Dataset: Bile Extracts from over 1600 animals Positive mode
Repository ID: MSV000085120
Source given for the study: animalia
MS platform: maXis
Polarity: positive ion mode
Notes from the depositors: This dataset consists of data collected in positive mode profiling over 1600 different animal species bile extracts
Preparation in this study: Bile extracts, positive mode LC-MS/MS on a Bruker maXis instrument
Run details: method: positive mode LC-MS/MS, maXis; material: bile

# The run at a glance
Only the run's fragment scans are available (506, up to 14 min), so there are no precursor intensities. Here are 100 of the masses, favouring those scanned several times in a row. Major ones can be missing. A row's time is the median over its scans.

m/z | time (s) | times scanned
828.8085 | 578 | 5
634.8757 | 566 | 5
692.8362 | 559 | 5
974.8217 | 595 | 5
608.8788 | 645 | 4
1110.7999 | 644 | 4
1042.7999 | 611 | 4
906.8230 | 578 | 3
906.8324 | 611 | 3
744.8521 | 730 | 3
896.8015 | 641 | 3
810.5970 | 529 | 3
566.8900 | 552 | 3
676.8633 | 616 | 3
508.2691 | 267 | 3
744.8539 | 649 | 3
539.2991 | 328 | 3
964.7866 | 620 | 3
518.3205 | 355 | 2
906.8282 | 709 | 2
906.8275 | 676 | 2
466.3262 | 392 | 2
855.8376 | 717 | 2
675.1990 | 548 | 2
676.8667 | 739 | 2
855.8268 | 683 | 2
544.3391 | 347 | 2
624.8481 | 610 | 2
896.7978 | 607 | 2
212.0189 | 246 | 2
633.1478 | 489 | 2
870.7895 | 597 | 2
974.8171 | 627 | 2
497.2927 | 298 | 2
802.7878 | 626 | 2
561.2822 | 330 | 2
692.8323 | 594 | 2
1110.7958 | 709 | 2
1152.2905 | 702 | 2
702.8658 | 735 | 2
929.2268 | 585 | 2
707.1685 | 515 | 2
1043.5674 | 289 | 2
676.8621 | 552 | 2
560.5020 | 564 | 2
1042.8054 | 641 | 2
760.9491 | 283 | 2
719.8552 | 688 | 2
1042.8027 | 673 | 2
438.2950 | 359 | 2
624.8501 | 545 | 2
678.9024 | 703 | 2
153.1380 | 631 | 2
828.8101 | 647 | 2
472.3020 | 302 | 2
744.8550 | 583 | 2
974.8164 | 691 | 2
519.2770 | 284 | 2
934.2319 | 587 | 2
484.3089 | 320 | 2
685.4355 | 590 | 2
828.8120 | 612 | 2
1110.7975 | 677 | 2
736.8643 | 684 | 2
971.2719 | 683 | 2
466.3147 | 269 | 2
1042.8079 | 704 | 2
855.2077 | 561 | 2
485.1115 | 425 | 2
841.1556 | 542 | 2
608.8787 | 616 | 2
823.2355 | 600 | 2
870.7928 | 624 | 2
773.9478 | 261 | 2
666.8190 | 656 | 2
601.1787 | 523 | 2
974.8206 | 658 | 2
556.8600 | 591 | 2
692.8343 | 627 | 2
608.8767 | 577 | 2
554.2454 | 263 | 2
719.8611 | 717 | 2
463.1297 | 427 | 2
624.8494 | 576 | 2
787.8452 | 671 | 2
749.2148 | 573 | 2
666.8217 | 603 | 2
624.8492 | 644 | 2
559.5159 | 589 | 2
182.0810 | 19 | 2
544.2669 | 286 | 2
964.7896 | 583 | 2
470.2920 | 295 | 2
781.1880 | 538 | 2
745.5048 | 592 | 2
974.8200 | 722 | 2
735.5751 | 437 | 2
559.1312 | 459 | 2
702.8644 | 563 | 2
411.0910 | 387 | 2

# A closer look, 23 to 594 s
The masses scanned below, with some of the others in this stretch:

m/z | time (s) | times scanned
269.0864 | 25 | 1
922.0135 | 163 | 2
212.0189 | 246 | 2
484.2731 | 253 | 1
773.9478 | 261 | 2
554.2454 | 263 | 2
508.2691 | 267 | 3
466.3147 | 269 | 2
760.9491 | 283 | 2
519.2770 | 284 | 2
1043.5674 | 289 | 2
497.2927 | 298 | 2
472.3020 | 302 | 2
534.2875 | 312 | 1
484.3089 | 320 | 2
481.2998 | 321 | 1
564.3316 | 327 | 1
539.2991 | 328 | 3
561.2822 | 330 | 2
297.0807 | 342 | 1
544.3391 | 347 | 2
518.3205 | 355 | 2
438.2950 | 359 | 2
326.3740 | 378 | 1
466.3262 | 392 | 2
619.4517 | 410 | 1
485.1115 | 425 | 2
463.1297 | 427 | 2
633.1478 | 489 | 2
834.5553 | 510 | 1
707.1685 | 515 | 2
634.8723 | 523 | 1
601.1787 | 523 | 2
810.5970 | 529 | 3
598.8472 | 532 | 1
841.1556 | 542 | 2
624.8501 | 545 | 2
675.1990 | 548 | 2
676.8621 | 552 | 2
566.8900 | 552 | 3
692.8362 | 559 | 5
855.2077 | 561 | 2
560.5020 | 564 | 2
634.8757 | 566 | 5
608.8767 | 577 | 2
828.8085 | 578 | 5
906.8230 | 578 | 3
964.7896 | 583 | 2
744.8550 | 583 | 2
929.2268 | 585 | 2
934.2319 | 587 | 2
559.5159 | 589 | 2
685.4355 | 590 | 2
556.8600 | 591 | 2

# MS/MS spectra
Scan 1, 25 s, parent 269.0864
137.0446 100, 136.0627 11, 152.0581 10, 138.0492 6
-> Likely Inosine, O=c1nc[nH]c2c1ncn2C1OC(CO)C(O)C1O (C10H12N4O5, [M+H]+). Likely class: Purine nucleosides.
Structure candidates for C10H12N4O5 [M+H]+, most likely first:
88% Inosine, O=c1nc[nH]c2c1ncn2C1OC(CO)C(O)C1O
12% other

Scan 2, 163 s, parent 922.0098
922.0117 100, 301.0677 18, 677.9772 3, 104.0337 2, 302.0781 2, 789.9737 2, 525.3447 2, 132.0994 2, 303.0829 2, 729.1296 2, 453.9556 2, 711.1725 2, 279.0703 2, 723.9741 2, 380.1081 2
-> Losses from the precursor: C5H8O4 to 789.9737. By mass alone: 104.0337 C3H6NO3+. Formula: undetermined. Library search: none.

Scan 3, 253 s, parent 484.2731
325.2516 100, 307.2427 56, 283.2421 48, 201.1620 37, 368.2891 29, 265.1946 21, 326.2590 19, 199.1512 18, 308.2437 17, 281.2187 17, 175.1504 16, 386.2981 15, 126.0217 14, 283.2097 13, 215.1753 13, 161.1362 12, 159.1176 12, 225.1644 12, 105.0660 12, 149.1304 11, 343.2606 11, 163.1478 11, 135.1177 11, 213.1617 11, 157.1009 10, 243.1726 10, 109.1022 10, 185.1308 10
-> [M+H-H2O]+ of C25H43NO7S; probably CC(CC(=O)NCCS(=O)(=O)O)C1CCC2C3C(O)CC4CC(O)CCC4(C)C3CC(O)C12C or a near isomer. This scan alone may not settle the call.
Peak assignments:
109.1022 C8H13+
126.0217 C2H8NO3S+
135.1177 C10H15+
157.1009 C12H13+
159.1176 C12H15+
161.1362 C9H21S+
163.1478 C12H19+
175.1504 C10H23S+
185.1308 C14H17+
199.1512 C12H23S+
201.1620 C15H21+
213.1617 C16H21+
225.1644 C17H21+
243.1726 C17H23O+
265.1946 C20H25+
283.2097 C17H31OS+
283.2421 C21H31+
325.2516 C23H33O+
343.2606 C23H35O2+

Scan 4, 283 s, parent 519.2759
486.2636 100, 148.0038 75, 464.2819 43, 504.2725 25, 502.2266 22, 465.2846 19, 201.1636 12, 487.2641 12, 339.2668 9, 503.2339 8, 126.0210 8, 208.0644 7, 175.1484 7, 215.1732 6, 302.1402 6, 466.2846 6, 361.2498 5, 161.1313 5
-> Ion formula probably C27H44NaO6S+. This ion alone may not settle the call. Much of the strong signal is not assigned to this ion.

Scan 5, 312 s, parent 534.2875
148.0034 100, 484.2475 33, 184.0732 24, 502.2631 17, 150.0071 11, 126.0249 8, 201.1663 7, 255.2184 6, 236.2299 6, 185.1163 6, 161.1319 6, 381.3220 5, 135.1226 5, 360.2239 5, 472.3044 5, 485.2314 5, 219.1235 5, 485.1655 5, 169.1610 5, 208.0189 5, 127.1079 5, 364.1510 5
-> Ion formula probably C27H45NNaO6S+. This scan alone may not settle the call.
Peak assignments:
161.1319 C12H17+
201.1663 C12H25S+
219.1235 C10H19O5+
472.3044 C26H43NNaO5+
502.2631 C26H41NNaO5S+

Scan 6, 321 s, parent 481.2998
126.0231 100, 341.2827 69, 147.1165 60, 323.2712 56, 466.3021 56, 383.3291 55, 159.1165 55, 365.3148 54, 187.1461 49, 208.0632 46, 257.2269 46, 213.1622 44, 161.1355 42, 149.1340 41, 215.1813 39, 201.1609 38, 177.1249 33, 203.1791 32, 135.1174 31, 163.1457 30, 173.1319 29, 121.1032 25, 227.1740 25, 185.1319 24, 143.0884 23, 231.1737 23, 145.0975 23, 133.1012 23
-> C27H45O5S+; most likely C27H48O7S as [M+H-2H2O]+. No structure assigned. Likely class: Steroids and steroid derivatives. This scan alone may not settle the call.
Peak assignments:
133.1012 C10H13+
135.1174 C10H15+
143.0884 C8H15S+
147.1165 C11H15+
159.1165 C12H15+
161.1355 C9H21S+
173.1319 C13H17+
185.1319 C14H17+
187.1461 C14H19+
203.1791 C15H23+
213.1622 C16H21+
215.1813 C13H27S+
231.1737 C16H23O+
323.2712 C24H35+
341.2827 C24H37O+
383.3291 C27H43O+

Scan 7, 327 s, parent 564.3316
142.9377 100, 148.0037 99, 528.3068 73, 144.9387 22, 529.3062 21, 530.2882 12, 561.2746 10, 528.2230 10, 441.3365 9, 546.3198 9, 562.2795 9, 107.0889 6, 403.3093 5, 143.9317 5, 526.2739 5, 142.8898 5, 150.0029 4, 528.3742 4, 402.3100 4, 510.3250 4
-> C29H51NNaO6S+; most likely C29H51NO6S as [M+Na]+. No structure assigned. Likely class: Steroids and steroid derivatives. This scan alone may not settle the call.
Peak assignments:
150.0029 C3H4NO6+
546.3198 C29H49NNaO5S+
Structure candidates for C29H51NO6S [M+Na]+, most likely first:
29% 3alpha,7alpha-dihydroxy-5beta-cholestan-26-oyl taurine, CC(CCCC(C)C1CCC2C3C(O)CC4CC(O)CCC4(C)C3CCC12C)C(=O)NCCS(=O)(=O)O
3% CC(CCCCCC(=O)NCCS(=O)(=O)O)C1CCC2C3CCC4CC(O)CCC4(C)C3CC(O)C12C (in silico)
68% other

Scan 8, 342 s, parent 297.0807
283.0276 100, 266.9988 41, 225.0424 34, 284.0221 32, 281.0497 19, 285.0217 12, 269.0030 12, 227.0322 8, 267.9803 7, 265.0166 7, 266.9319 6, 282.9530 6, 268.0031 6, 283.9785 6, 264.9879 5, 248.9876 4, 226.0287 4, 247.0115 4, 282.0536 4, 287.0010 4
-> Likely siloxane background ion. This scan alone may not settle the call.

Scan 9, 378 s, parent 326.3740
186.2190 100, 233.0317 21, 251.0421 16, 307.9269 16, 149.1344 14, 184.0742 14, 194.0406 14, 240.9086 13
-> Ion formula C22H48N+; adduct and structure open. This scan alone may not settle the call.

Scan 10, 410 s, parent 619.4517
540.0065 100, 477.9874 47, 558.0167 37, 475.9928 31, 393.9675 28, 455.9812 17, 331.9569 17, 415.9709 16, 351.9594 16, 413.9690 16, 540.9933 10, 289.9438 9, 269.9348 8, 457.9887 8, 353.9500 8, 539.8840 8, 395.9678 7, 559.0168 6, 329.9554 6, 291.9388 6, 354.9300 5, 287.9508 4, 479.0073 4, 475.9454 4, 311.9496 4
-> Ion formula probably C36H65KN2NaO2+. This ion alone may not settle the call. Much of the strong signal is not assigned to this ion.

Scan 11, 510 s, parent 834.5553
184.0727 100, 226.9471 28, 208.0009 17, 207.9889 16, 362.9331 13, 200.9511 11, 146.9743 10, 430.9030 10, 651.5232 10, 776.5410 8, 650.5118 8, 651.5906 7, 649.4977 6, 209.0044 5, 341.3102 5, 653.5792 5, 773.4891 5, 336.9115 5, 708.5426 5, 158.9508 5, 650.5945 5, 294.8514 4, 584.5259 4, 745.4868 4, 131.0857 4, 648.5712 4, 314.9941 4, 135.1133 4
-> Ion formula probably C45H82NNaO9P+. This ion alone may not settle the call.
Peak assignments:
131.0857 C10H11+

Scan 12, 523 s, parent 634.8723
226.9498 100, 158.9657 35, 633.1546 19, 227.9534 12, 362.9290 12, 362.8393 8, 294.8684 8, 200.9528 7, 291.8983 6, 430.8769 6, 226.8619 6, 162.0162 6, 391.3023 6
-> Likely salt cluster ion.

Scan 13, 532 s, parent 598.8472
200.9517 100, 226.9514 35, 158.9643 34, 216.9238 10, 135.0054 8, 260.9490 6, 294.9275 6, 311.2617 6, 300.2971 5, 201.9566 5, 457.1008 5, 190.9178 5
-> Likely inorganic or metal-containing ion.

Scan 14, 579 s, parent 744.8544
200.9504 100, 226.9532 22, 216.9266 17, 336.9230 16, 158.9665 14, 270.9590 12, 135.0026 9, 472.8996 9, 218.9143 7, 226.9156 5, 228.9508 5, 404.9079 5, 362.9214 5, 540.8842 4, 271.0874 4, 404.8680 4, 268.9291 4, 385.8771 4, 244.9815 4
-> Reads as salt cluster ion (C8H13O22PNa11+).

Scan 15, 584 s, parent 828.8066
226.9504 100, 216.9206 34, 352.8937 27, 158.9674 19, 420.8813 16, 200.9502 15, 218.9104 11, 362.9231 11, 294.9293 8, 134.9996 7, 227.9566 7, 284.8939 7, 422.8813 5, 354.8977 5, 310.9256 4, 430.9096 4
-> Reads as salt cluster ion (C11H11O22ClNa13+). This scan alone may not settle the call.

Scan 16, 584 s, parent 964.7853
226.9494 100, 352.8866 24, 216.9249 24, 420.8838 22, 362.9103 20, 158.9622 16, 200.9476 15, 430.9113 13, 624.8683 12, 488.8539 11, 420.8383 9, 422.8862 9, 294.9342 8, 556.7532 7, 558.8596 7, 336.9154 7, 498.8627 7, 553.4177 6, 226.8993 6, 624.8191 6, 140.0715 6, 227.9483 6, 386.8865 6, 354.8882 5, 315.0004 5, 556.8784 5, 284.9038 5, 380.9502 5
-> Reads as salt cluster ion (C13H13O26ClNa15+). This scan alone may not settle the call.

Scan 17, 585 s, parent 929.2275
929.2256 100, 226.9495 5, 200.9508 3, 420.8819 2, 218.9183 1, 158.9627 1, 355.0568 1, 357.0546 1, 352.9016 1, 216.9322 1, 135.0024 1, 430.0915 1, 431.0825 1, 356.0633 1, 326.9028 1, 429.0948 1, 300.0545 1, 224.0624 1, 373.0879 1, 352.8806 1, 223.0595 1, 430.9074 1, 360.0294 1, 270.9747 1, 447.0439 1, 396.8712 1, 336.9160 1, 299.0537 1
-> Likely siloxane background ion. This scan alone may not settle the call.

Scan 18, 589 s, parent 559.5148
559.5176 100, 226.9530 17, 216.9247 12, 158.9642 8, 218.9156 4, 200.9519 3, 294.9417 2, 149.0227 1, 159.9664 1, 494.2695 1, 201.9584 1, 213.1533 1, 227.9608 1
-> Likely inorganic or metal-containing ion.

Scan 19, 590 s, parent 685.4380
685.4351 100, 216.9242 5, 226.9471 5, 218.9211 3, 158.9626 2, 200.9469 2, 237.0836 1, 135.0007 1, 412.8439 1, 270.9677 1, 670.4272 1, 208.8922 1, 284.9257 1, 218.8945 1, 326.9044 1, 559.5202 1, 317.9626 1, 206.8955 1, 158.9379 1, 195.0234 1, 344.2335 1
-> Ion formula C42H63NaO4P+; adduct and structure open. This ion alone may not settle the call.

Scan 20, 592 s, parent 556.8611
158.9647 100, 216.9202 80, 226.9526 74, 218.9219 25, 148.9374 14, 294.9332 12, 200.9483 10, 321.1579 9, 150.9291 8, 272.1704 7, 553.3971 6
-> Likely inorganic or metal-containing ion.

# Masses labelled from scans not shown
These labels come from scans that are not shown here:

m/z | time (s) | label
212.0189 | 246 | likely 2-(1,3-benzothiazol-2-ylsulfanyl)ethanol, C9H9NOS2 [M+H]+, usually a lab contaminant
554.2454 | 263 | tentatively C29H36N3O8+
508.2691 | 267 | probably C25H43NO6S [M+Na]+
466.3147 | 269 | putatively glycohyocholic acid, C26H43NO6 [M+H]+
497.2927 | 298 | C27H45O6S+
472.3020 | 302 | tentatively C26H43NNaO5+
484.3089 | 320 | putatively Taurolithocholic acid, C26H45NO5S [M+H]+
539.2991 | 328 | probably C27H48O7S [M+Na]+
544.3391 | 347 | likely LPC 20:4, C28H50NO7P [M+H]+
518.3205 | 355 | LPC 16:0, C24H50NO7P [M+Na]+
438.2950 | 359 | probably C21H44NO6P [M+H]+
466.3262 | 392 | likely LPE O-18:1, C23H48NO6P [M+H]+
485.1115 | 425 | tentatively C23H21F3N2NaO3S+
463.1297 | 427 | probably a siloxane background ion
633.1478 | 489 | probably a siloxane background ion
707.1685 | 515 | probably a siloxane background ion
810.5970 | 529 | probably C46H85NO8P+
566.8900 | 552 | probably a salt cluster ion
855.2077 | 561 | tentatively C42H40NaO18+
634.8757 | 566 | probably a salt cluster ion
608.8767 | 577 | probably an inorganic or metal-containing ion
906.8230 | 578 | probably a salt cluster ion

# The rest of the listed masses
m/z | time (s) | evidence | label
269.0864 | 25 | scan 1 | likely Inosine, C10H12N4O5 [M+H]+
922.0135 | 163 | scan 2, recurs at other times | unlabelled (perhaps background, or a peak's tail)
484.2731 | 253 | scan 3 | likely CC(CC(=O)NCCS(=O)(=O)O)C1CCC2C3C(O)CC4CC(O)CCC4(C)C3CC(O)C12C or an isomer, C25H43NO7S [M+H-H2O]+
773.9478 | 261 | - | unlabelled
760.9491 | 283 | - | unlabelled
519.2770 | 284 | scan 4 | tentatively C27H44NaO6S+ (the spectrum may be mixed)
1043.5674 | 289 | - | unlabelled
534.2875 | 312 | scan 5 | tentatively C27H45NNaO6S+
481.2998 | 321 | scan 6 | probably C27H48O7S [M+H-2H2O]+
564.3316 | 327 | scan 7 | probably C29H51NO6S [M+Na]+
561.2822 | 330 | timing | probably [M+2Na-H]+ of the molecule that gives 539.2991 (C27H48O7S)
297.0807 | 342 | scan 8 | probably a siloxane background ion
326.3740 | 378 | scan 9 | probably C22H48N+
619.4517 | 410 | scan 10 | tentatively C36H65KN2NaO2+ (the spectrum may be mixed)
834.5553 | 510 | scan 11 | tentatively C45H82NNaO9P+
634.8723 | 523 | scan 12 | probably a salt cluster ion
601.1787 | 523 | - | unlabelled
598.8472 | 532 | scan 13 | probably an inorganic or metal-containing ion
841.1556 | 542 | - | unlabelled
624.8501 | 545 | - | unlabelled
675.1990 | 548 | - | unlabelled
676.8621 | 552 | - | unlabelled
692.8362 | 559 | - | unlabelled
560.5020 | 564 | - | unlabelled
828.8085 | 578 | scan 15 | probably a salt cluster ion
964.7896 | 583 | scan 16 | probably a salt cluster ion
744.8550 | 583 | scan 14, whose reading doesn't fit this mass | unlabelled
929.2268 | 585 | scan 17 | probably a siloxane background ion
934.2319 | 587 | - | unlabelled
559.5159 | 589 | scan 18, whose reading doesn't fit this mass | unlabelled
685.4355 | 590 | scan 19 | probably C42H63NaO4P+
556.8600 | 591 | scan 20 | probably an inorganic or metal-containing ion

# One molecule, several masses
- At 328 s, 2 masses probably come from one molecule, C27H48O7S: 539.2991 [M+Na]+ and 561.2822 [M+2Na-H]+.